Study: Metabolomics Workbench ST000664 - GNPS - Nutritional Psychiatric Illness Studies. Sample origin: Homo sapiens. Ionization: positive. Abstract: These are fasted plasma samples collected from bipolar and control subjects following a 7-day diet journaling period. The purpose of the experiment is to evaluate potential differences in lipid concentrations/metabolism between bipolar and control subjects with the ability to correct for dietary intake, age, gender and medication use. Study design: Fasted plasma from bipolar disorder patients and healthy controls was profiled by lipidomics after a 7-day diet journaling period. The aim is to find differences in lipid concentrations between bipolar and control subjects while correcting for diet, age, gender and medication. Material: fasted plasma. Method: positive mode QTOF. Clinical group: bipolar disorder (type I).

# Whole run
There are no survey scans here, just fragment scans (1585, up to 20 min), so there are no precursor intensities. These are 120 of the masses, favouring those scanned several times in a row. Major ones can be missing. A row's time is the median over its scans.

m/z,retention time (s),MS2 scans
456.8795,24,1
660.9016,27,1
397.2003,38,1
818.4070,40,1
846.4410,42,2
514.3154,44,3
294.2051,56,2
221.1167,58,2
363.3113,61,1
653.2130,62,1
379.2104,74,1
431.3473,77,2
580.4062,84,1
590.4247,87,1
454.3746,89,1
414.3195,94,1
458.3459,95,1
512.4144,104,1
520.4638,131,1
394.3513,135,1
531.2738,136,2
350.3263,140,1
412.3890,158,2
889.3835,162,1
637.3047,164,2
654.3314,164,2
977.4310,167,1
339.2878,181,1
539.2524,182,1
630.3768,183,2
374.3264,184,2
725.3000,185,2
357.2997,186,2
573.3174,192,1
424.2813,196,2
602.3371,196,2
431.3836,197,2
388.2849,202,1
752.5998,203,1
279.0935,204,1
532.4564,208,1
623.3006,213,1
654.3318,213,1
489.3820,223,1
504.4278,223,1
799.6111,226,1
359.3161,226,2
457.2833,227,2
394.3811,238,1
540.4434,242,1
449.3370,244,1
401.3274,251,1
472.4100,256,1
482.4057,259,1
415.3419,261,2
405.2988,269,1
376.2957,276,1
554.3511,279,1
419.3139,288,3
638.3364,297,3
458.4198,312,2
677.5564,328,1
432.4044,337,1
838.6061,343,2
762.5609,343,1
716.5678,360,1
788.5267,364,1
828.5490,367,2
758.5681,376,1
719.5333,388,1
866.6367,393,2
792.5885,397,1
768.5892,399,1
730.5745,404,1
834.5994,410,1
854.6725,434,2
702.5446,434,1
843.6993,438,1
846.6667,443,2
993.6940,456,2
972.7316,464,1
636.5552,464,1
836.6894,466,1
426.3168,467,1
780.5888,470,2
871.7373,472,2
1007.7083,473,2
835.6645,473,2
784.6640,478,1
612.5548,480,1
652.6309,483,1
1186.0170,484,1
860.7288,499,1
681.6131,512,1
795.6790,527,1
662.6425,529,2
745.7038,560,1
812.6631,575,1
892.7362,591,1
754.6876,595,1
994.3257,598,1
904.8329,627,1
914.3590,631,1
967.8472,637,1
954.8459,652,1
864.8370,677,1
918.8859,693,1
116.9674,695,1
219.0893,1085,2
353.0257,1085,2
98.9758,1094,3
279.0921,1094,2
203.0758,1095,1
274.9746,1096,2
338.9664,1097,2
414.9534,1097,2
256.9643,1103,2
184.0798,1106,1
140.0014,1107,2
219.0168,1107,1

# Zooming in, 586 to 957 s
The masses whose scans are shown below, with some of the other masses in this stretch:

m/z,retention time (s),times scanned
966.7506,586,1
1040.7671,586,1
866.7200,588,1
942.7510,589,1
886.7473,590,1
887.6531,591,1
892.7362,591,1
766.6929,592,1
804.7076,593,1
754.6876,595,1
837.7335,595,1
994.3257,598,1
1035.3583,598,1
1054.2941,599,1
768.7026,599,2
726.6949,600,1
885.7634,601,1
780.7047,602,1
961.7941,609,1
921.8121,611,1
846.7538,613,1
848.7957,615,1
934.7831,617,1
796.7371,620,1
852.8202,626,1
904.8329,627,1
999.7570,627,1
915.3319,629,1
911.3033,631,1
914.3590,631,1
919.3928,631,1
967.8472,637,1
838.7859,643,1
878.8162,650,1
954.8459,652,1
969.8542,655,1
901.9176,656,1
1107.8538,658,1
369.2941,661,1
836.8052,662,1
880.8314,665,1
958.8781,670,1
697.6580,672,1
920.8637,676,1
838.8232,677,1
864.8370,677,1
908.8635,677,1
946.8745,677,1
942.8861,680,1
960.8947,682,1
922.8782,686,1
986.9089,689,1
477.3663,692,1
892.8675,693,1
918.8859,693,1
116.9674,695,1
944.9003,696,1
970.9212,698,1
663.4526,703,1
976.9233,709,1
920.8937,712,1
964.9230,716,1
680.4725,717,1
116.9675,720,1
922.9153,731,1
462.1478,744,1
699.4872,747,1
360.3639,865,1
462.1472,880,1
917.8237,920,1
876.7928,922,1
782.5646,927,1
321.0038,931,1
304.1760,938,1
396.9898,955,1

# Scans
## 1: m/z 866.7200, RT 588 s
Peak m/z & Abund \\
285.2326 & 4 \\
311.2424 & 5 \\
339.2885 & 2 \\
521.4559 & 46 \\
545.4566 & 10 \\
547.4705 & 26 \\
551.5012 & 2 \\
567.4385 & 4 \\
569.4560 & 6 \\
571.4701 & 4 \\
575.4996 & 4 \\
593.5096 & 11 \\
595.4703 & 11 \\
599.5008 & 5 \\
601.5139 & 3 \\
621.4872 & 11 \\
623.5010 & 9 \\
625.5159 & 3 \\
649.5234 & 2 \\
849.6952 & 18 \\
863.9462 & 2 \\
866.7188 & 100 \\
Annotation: Level 3: TG 52:7 | C55H92O6 | [M+NH4]+.
Peaks: 866.7188 C55H96NO6+ (precursor); 849.6952 C55H93O6+ loss of NH3; 649.5234 C43H69O4+; 623.5010 C41H67O4+; 621.4872 C41H65O4+; 599.5008 C39H67O4+; 595.4703 C39H63O4+; 571.4701 C37H63O4+; 569.4560 C37H61O4+; 567.4385 C37H59O4+; 551.5012 C35H67O4+; 547.4705 C35H63O4+; 545.4566 C35H61O4+; 521.4559 C33H61O4+; 339.2885 C21H39O3+

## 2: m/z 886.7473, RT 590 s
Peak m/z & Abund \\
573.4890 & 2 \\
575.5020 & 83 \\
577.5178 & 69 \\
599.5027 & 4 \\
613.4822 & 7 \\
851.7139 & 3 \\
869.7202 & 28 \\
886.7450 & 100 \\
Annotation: Ion formula probably C55H100NO7+.
Peaks: 886.7450 C55H100NO7+ (precursor); 869.7202 C55H97O7+ loss of NH3; 613.4822 C39H65O5+; 599.5027 C39H67O4+; 577.5178 C37H69O4+; 575.5020 C37H67O4+

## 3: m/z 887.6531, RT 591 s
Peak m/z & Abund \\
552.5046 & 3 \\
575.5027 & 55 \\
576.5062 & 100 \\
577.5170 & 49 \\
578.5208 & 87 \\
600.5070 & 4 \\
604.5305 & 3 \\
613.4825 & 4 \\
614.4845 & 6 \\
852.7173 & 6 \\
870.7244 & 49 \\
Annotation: Comes out with scan 1, and the two masses fit one molecule, C55H92O6, as [M+NH4]+ there and [M+K]+ here. That would make the ion C55H92KO6+.
Peaks: 578.5208 C39H71K+•; 576.5062 C39H69K+•; 575.5027 C37H67O4+

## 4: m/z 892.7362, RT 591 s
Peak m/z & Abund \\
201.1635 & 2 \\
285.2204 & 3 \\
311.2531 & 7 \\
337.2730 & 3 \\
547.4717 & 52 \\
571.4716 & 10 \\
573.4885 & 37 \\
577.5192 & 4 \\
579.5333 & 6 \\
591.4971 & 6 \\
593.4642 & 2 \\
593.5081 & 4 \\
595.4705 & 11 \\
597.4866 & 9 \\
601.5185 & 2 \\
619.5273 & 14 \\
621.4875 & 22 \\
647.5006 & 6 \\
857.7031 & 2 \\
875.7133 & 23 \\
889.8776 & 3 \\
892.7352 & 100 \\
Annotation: Level 3: TG 54:8 | C57H94O6 | [M+NH4]+. Only the total of carbons and double bonds is known.
Peaks: 892.7352 C57H98NO6+ (precursor); 875.7133 C57H95O6+ loss of NH3; 857.7031 C57H93O5+ loss of H2O + NH3; 647.5006 C43H67O4+; 621.4875 C41H65O4+; 619.5273 C39H71O5+; 601.5185 C39H69O4+; 597.4866 C39H65O4+; 595.4705 C39H63O4+; 591.4971 C37H67O5+; 579.5333 C37H71O4+; 577.5192 C37H69O4+; 573.4885 C37H65O4+; 571.4716 C37H63O4+; 547.4717 C35H63O4+; 337.2730 C21H37O3+; 285.2204 C20H29O+

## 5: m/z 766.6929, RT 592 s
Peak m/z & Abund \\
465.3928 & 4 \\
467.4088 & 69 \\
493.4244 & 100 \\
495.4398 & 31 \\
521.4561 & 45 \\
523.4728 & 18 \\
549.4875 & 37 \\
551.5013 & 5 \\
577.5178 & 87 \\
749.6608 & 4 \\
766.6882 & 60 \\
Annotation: triacylglycerol; TG 44:1; C47H88O6; [M+NH4]+.
Peaks: 766.6882 C47H92NO6+ (precursor); 577.5178 C37H69O4+ loss of C10H23NO2; 551.5013 C35H67O4+; 549.4875 C35H65O4+; 523.4728 C33H63O4+; 521.4561 C33H61O4+; 495.4398 C31H59O4+; 493.4244 C31H57O4+; 467.4088 C29H55O4+

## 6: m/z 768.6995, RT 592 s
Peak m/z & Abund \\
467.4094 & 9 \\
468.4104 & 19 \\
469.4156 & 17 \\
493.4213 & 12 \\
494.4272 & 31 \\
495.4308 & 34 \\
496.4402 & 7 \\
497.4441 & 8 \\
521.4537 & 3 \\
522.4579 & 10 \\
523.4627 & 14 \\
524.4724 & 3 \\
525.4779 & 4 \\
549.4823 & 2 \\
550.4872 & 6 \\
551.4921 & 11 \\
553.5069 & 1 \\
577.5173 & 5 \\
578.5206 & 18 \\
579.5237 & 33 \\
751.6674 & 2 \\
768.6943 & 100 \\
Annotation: Ion formula probably C47H92NO6+. The selected precursor is its M+2 isotope peak.

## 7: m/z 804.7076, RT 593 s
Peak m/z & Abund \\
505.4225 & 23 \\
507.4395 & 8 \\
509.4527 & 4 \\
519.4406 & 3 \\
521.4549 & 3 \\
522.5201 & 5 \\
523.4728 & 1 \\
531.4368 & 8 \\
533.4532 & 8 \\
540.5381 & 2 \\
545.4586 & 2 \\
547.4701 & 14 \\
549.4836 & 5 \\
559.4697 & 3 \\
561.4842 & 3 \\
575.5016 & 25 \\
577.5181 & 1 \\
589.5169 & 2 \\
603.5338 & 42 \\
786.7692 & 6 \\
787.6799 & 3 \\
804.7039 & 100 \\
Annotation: triacylglycerol; TG 47:3; C50H90O6; [M+NH4]+. Sum composition; the individual chains are not resolved.
Peaks: 804.7039 C50H94NO6+ (precursor); 787.6799 C50H91O6+ loss of NH3; 603.5338 C39H71O4+; 575.5016 C37H67O4+; 559.4697 C36H63O4+; 547.4701 C35H63O4+; 545.4586 C35H61O4+; 540.5381 C34H70NO3+; 522.5201 C38H66+•; 521.4549 C33H61O4+; 519.4406 C33H59O4+; 507.4395 C32H59O4+

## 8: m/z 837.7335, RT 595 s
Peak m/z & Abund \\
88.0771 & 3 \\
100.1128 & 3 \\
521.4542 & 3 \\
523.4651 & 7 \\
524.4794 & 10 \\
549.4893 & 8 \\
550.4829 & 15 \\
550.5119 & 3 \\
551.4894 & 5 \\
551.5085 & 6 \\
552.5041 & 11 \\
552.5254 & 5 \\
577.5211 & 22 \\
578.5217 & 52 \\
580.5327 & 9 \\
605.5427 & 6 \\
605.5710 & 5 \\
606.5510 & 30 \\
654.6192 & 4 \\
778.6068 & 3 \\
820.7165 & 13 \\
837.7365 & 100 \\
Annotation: Small ions: 100.1128 C6H14N+, 88.0771 C4H10NO+. No formula scored well. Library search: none.

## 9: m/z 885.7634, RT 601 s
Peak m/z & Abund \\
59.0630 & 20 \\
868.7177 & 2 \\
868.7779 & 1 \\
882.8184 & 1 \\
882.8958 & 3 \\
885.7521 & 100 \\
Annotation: Ion formula probably C55H101N2O6+. Another ion of the same compound would help confirm this.

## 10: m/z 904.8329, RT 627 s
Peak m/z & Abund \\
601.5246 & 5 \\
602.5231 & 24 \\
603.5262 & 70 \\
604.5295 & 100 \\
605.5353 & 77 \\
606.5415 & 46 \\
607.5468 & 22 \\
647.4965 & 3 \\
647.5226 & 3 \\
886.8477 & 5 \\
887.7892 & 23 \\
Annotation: Ion formula C57H110NO6+; adduct and structure open. Class: Glycerolipids. A better scan would help confirm this.
Peaks: 605.5353 C38H71NO4+•; 604.5295 C38H70NO4+; 603.5262 C38H69NO4+•

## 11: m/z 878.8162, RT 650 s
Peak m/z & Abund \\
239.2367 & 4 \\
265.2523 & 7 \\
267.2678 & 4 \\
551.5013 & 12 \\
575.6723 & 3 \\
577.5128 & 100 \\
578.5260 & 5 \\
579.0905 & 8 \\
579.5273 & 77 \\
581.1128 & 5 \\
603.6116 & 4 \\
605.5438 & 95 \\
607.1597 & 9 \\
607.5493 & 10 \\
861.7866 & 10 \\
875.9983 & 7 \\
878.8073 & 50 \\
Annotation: Ion formula C55H108NO6+; adduct and structure open. Class: Glycerolipids.
Peaks: 605.5438 C38H71NO4+•; 551.5013 C35H67O4+; 265.2523 C18H33O+; 239.2367 C16H31O+

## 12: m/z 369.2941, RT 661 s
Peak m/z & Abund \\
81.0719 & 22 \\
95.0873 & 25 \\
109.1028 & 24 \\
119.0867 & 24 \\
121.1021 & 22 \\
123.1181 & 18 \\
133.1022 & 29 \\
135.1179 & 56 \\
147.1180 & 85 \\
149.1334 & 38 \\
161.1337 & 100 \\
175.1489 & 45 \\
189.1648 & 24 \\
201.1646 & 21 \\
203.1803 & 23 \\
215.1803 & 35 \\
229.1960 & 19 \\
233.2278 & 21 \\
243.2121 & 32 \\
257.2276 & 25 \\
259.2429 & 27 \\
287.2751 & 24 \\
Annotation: Small ions: 161.1337 C12H17+, 149.1334 C11H17+, 147.1180 C11H15+, 135.1179 C10H15+, 133.1022 C10H13+, 123.1181 C9H15+, 121.1021 C9H13+, 119.0867 C9H11+. No formula scored well. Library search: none.

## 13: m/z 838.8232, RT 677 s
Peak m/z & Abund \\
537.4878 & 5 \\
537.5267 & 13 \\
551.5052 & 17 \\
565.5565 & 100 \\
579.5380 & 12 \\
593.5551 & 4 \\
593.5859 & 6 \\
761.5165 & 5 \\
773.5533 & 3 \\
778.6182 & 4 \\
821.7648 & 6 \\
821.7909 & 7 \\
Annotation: No formula scored well. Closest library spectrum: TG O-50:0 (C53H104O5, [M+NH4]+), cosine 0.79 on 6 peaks; too weak to name it.

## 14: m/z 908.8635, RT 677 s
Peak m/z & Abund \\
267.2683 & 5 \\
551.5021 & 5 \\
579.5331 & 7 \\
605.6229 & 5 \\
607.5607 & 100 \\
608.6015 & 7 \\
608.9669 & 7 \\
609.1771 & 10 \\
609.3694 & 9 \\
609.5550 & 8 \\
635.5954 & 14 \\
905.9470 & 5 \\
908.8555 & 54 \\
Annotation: No formula scored well. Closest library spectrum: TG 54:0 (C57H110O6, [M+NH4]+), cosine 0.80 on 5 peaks; too weak to name it.

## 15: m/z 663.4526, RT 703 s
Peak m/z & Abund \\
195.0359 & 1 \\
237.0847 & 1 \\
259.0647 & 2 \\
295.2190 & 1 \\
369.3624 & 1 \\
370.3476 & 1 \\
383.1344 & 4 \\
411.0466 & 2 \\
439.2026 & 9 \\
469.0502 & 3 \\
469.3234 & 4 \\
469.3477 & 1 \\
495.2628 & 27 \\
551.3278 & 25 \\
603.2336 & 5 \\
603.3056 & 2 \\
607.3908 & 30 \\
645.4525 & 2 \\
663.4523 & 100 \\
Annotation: Likely Tris(2,4-di-tert-butylphenyl)phosphate, CC(C)(C)c1ccc(OP(=O)(Oc2ccc(C(C)(C)C)cc2C(C)(C)C)Oc2ccc(C(C)(C)C)cc2C(C)(C)C)c(C(C)(C)C)c1 (C42H63O4P, [M+H]+). Class: Organic phosphoric acids and derivatives.
Peaks: 663.4523 C42H64O4P+ (precursor); 607.3908 C38H56O4P+ loss of C4H8; 551.3278 C34H48O4P+ loss of C8H16; 439.2026 C26H32O4P+
Possible structures for C42H63O4P [M+H]+ (probability): Tris(2,4-di-tert-butylphenyl)phosphate, CC(C)(C)c1ccc(OP(=O)(Oc2ccc(C(C)(C)C)cc2C(C)(C)C)Oc2ccc(C(C)(C)C)cc2C(C)(C)C)c(C(C)(C)C)c1 (76%); tris(3,5-ditert-butylphenyl) phosphate, CC(C)(C)c1cc(OP(=O)(Oc2cc(C(C)(C)C)cc(C(C)(C)C)c2)Oc2cc(C(C)(C)C)cc(C(C)(C)C)c2)cc(C(C)(C)C)c1 (4%); other (20%)

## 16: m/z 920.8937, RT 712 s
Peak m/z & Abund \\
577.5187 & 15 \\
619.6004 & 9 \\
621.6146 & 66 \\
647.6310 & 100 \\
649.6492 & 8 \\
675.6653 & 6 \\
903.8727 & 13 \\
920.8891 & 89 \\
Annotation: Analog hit: TG O-50:1 | [M+NH4]+ | delta +84.0939 | +C6H12. 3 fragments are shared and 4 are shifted. That gives C59H114O5 ([M+NH4]+). Suggests C6H12 more (longer chain). Treat the relationship as a lead only.
Peaks: 675.6653 C45H87O3+; 649.6492 C43H85O3+; 647.6310 C43H83O3+

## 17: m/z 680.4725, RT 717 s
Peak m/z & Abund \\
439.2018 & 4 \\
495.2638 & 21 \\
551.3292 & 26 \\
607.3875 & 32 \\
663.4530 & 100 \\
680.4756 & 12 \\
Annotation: Likely Tris(2,4-di-tert-butylphenyl)phosphate, CC(C)(C)c1ccc(OP(=O)(Oc2ccc(C(C)(C)C)cc2C(C)(C)C)Oc2ccc(C(C)(C)C)cc2C(C)(C)C)c(C(C)(C)C)c1 or a close isomer (C42H63O4P, [M+NH4]+). Class: Organic phosphoric acids and derivatives.
Peaks: 680.4756 C42H67NO4P+ (precursor); 663.4530 C42H64O4P+ loss of NH3; 551.3292 C34H48O4P+ loss of C8H19N; 495.2638 C30H40O4P+ loss of C12H27N; 439.2018 C26H32O4P+
Possible structures for C42H63O4P [M+NH4]+ (probability): Tris(2,4-di-tert-butylphenyl)phosphate, CC(C)(C)c1ccc(OP(=O)(Oc2ccc(C(C)(C)C)cc2C(C)(C)C)Oc2ccc(C(C)(C)C)cc2C(C)(C)C)c(C(C)(C)C)c1 (36%); tris(3,5-ditert-butylphenyl) phosphate, CC(C)(C)c1cc(OP(=O)(Oc2cc(C(C)(C)C)cc(C(C)(C)C)c2)Oc2cc(C(C)(C)C)cc(C(C)(C)C)c2)cc(C(C)(C)C)c1 (4%); other (60%)

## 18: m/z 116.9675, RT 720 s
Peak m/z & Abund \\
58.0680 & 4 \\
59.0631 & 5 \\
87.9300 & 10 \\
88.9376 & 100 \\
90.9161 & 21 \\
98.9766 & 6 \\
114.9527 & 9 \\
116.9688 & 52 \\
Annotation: Likely inorganic or metal-containing ion.

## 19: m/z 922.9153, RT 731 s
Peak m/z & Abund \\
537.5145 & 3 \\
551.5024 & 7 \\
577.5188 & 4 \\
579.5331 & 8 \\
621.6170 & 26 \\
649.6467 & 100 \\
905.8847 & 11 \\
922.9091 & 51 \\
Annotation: No formula scored well. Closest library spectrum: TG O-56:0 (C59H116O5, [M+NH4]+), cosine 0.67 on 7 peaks; too weak to name it.

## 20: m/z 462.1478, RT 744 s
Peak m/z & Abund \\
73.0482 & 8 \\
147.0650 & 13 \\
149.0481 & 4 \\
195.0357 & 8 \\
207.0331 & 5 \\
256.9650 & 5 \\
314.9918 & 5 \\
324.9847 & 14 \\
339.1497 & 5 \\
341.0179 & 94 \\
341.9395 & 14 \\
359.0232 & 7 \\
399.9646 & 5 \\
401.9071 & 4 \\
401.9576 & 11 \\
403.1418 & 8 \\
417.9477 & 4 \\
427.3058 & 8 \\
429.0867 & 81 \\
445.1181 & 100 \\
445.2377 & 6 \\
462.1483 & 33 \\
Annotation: Likely siloxane background ion.

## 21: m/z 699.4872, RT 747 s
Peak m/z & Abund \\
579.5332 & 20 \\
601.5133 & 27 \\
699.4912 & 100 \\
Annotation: Ion formula probably C37H73NaO8P+. A better scan would help confirm this.

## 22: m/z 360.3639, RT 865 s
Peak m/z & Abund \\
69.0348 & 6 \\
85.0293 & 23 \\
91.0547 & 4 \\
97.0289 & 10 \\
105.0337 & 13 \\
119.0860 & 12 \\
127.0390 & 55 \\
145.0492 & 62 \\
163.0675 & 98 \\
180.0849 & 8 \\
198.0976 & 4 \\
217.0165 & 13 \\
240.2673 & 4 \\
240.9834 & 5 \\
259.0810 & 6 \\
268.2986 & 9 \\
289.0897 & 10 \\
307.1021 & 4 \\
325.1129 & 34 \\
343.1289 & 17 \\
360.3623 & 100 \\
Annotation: Small ions: 119.0860 C9H11+, 85.0293 C4H5O2+, 69.0348 C4H5O+. No formula scored well. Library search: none.

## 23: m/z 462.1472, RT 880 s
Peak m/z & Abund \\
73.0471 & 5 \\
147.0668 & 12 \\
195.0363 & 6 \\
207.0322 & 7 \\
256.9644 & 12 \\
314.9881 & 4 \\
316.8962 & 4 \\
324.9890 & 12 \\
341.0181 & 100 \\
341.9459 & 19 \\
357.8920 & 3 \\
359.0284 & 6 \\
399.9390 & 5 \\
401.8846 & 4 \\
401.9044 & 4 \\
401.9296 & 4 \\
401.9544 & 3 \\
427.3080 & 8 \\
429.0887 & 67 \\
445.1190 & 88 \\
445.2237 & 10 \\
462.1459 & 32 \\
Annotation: Likely siloxane background ion.

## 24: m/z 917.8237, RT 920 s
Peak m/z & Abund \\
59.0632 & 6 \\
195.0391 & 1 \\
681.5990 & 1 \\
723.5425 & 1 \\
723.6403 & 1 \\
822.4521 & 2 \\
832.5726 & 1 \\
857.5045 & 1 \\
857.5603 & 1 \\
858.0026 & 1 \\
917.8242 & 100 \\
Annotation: Ion formula probably C57H109N2O6+. Another ion of the same compound would help confirm this.

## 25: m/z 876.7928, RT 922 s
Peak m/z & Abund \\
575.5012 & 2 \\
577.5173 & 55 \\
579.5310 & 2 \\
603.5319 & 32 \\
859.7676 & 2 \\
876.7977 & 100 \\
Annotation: Likely formula C55H102O6 ([M+NH4]+, ion C55H106NO6+). Class: Glycerolipids. A better scan would help confirm this.
Peaks: 876.7977 C55H106NO6+ (precursor); 577.5173 C37H69O4+

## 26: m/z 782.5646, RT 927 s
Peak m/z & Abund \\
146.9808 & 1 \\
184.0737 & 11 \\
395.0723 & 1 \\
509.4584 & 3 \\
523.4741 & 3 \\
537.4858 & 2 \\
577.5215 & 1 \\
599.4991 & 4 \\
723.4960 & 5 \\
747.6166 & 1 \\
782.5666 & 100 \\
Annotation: Ion formula probably C42H82NNaO8P+. This spectrum alone may not be enough to confirm it.
Peaks: 782.5666 C42H82NNaO8P+ (precursor); 723.4960 C39H73NaO8P+ loss of C3H9N

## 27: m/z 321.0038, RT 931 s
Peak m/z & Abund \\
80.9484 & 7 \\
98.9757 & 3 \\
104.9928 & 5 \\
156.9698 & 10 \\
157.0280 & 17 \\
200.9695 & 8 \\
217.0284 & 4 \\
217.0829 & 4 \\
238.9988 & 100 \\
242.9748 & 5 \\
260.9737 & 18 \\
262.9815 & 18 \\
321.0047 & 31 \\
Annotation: Tentative formulas, best first: C11H11Cl2N2O5+ 0.15. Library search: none.

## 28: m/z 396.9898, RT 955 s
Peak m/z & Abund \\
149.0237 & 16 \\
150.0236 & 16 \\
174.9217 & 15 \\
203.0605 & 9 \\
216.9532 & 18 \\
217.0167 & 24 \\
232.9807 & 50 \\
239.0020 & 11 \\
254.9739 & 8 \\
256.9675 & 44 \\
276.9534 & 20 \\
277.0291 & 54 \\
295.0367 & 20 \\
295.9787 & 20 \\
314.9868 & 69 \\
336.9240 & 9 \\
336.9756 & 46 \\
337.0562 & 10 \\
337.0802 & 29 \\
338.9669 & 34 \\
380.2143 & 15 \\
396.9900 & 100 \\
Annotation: Likely inorganic or metal-containing ion.

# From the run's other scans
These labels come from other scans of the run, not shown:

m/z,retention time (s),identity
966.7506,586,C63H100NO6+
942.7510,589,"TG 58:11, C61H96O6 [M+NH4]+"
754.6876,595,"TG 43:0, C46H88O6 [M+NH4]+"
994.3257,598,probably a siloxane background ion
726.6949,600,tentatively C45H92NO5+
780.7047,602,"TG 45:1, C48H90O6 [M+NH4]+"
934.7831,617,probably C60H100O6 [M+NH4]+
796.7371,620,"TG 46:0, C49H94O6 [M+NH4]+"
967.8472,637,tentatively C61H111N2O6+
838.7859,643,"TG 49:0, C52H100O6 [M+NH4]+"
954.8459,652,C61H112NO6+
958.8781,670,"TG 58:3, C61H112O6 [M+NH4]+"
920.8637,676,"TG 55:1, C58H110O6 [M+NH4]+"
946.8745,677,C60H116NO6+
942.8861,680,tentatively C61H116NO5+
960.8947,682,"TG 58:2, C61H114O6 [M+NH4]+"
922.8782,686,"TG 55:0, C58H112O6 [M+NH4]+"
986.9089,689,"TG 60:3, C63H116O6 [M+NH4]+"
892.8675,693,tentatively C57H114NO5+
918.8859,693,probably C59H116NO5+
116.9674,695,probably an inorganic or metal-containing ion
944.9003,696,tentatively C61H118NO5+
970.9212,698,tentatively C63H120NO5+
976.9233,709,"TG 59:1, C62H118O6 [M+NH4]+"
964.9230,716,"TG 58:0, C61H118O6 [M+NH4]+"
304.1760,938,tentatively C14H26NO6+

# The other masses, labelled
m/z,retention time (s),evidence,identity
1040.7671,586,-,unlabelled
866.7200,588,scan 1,"TG 52:7, C55H92O6 [M+NH4]+"
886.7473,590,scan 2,tentatively C55H100NO7+
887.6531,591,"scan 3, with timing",probably [M+K]+ of the molecule that gives 866.7200 (TG 52:7)
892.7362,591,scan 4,"TG 54:8, C57H94O6 [M+NH4]+"
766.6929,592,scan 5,"TG 44:1, C47H88O6 [M+NH4]+"
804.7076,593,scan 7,"TG 47:3, C50H90O6 [M+NH4]+"
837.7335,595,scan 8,unlabelled
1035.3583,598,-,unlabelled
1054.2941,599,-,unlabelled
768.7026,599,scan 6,perhaps an isotope peak of C47H92NO6+
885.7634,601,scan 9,tentatively C55H101N2O6+
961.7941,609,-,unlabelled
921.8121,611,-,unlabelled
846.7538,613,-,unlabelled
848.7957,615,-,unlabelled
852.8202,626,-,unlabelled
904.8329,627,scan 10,probably C57H110NO6+
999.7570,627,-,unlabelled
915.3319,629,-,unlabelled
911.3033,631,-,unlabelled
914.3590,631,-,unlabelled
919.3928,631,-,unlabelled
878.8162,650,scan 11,C55H108NO6+
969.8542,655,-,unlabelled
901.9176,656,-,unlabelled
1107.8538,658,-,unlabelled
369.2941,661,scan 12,unlabelled
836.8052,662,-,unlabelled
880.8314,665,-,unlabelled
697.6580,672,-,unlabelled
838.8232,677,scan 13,unlabelled
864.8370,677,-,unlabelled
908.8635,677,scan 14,unlabelled
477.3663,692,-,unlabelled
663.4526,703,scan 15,"likely Tris(2,4-di-tert-butylphenyl)phosphate, C42H63O4P [M+H]+, usually a lab contaminant"
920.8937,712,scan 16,probably C59H114O5 [M+NH4]+
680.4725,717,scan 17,"likely Tris(2,4-di-tert-butylphenyl)phosphate or an isomer, C42H63O4P [M+NH4]+, usually a lab contaminant"
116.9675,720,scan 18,probably an inorganic or metal-containing ion
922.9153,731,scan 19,unlabelled
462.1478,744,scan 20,probably a siloxane background ion
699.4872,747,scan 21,tentatively C37H73NaO8P+
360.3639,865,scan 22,unlabelled
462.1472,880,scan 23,probably a siloxane background ion
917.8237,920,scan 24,tentatively C57H109N2O6+
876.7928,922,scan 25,probably C55H102O6 [M+NH4]+
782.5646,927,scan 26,tentatively C42H82NNaO8P+
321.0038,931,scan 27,unlabelled
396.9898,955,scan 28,probably an inorganic or metal-containing ion

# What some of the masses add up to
- At 588 s, 2 masses probably come from one molecule, TG 52:7 (C55H92O6): 866.7200 [M+NH4]+ and 887.6531 [M+K]+.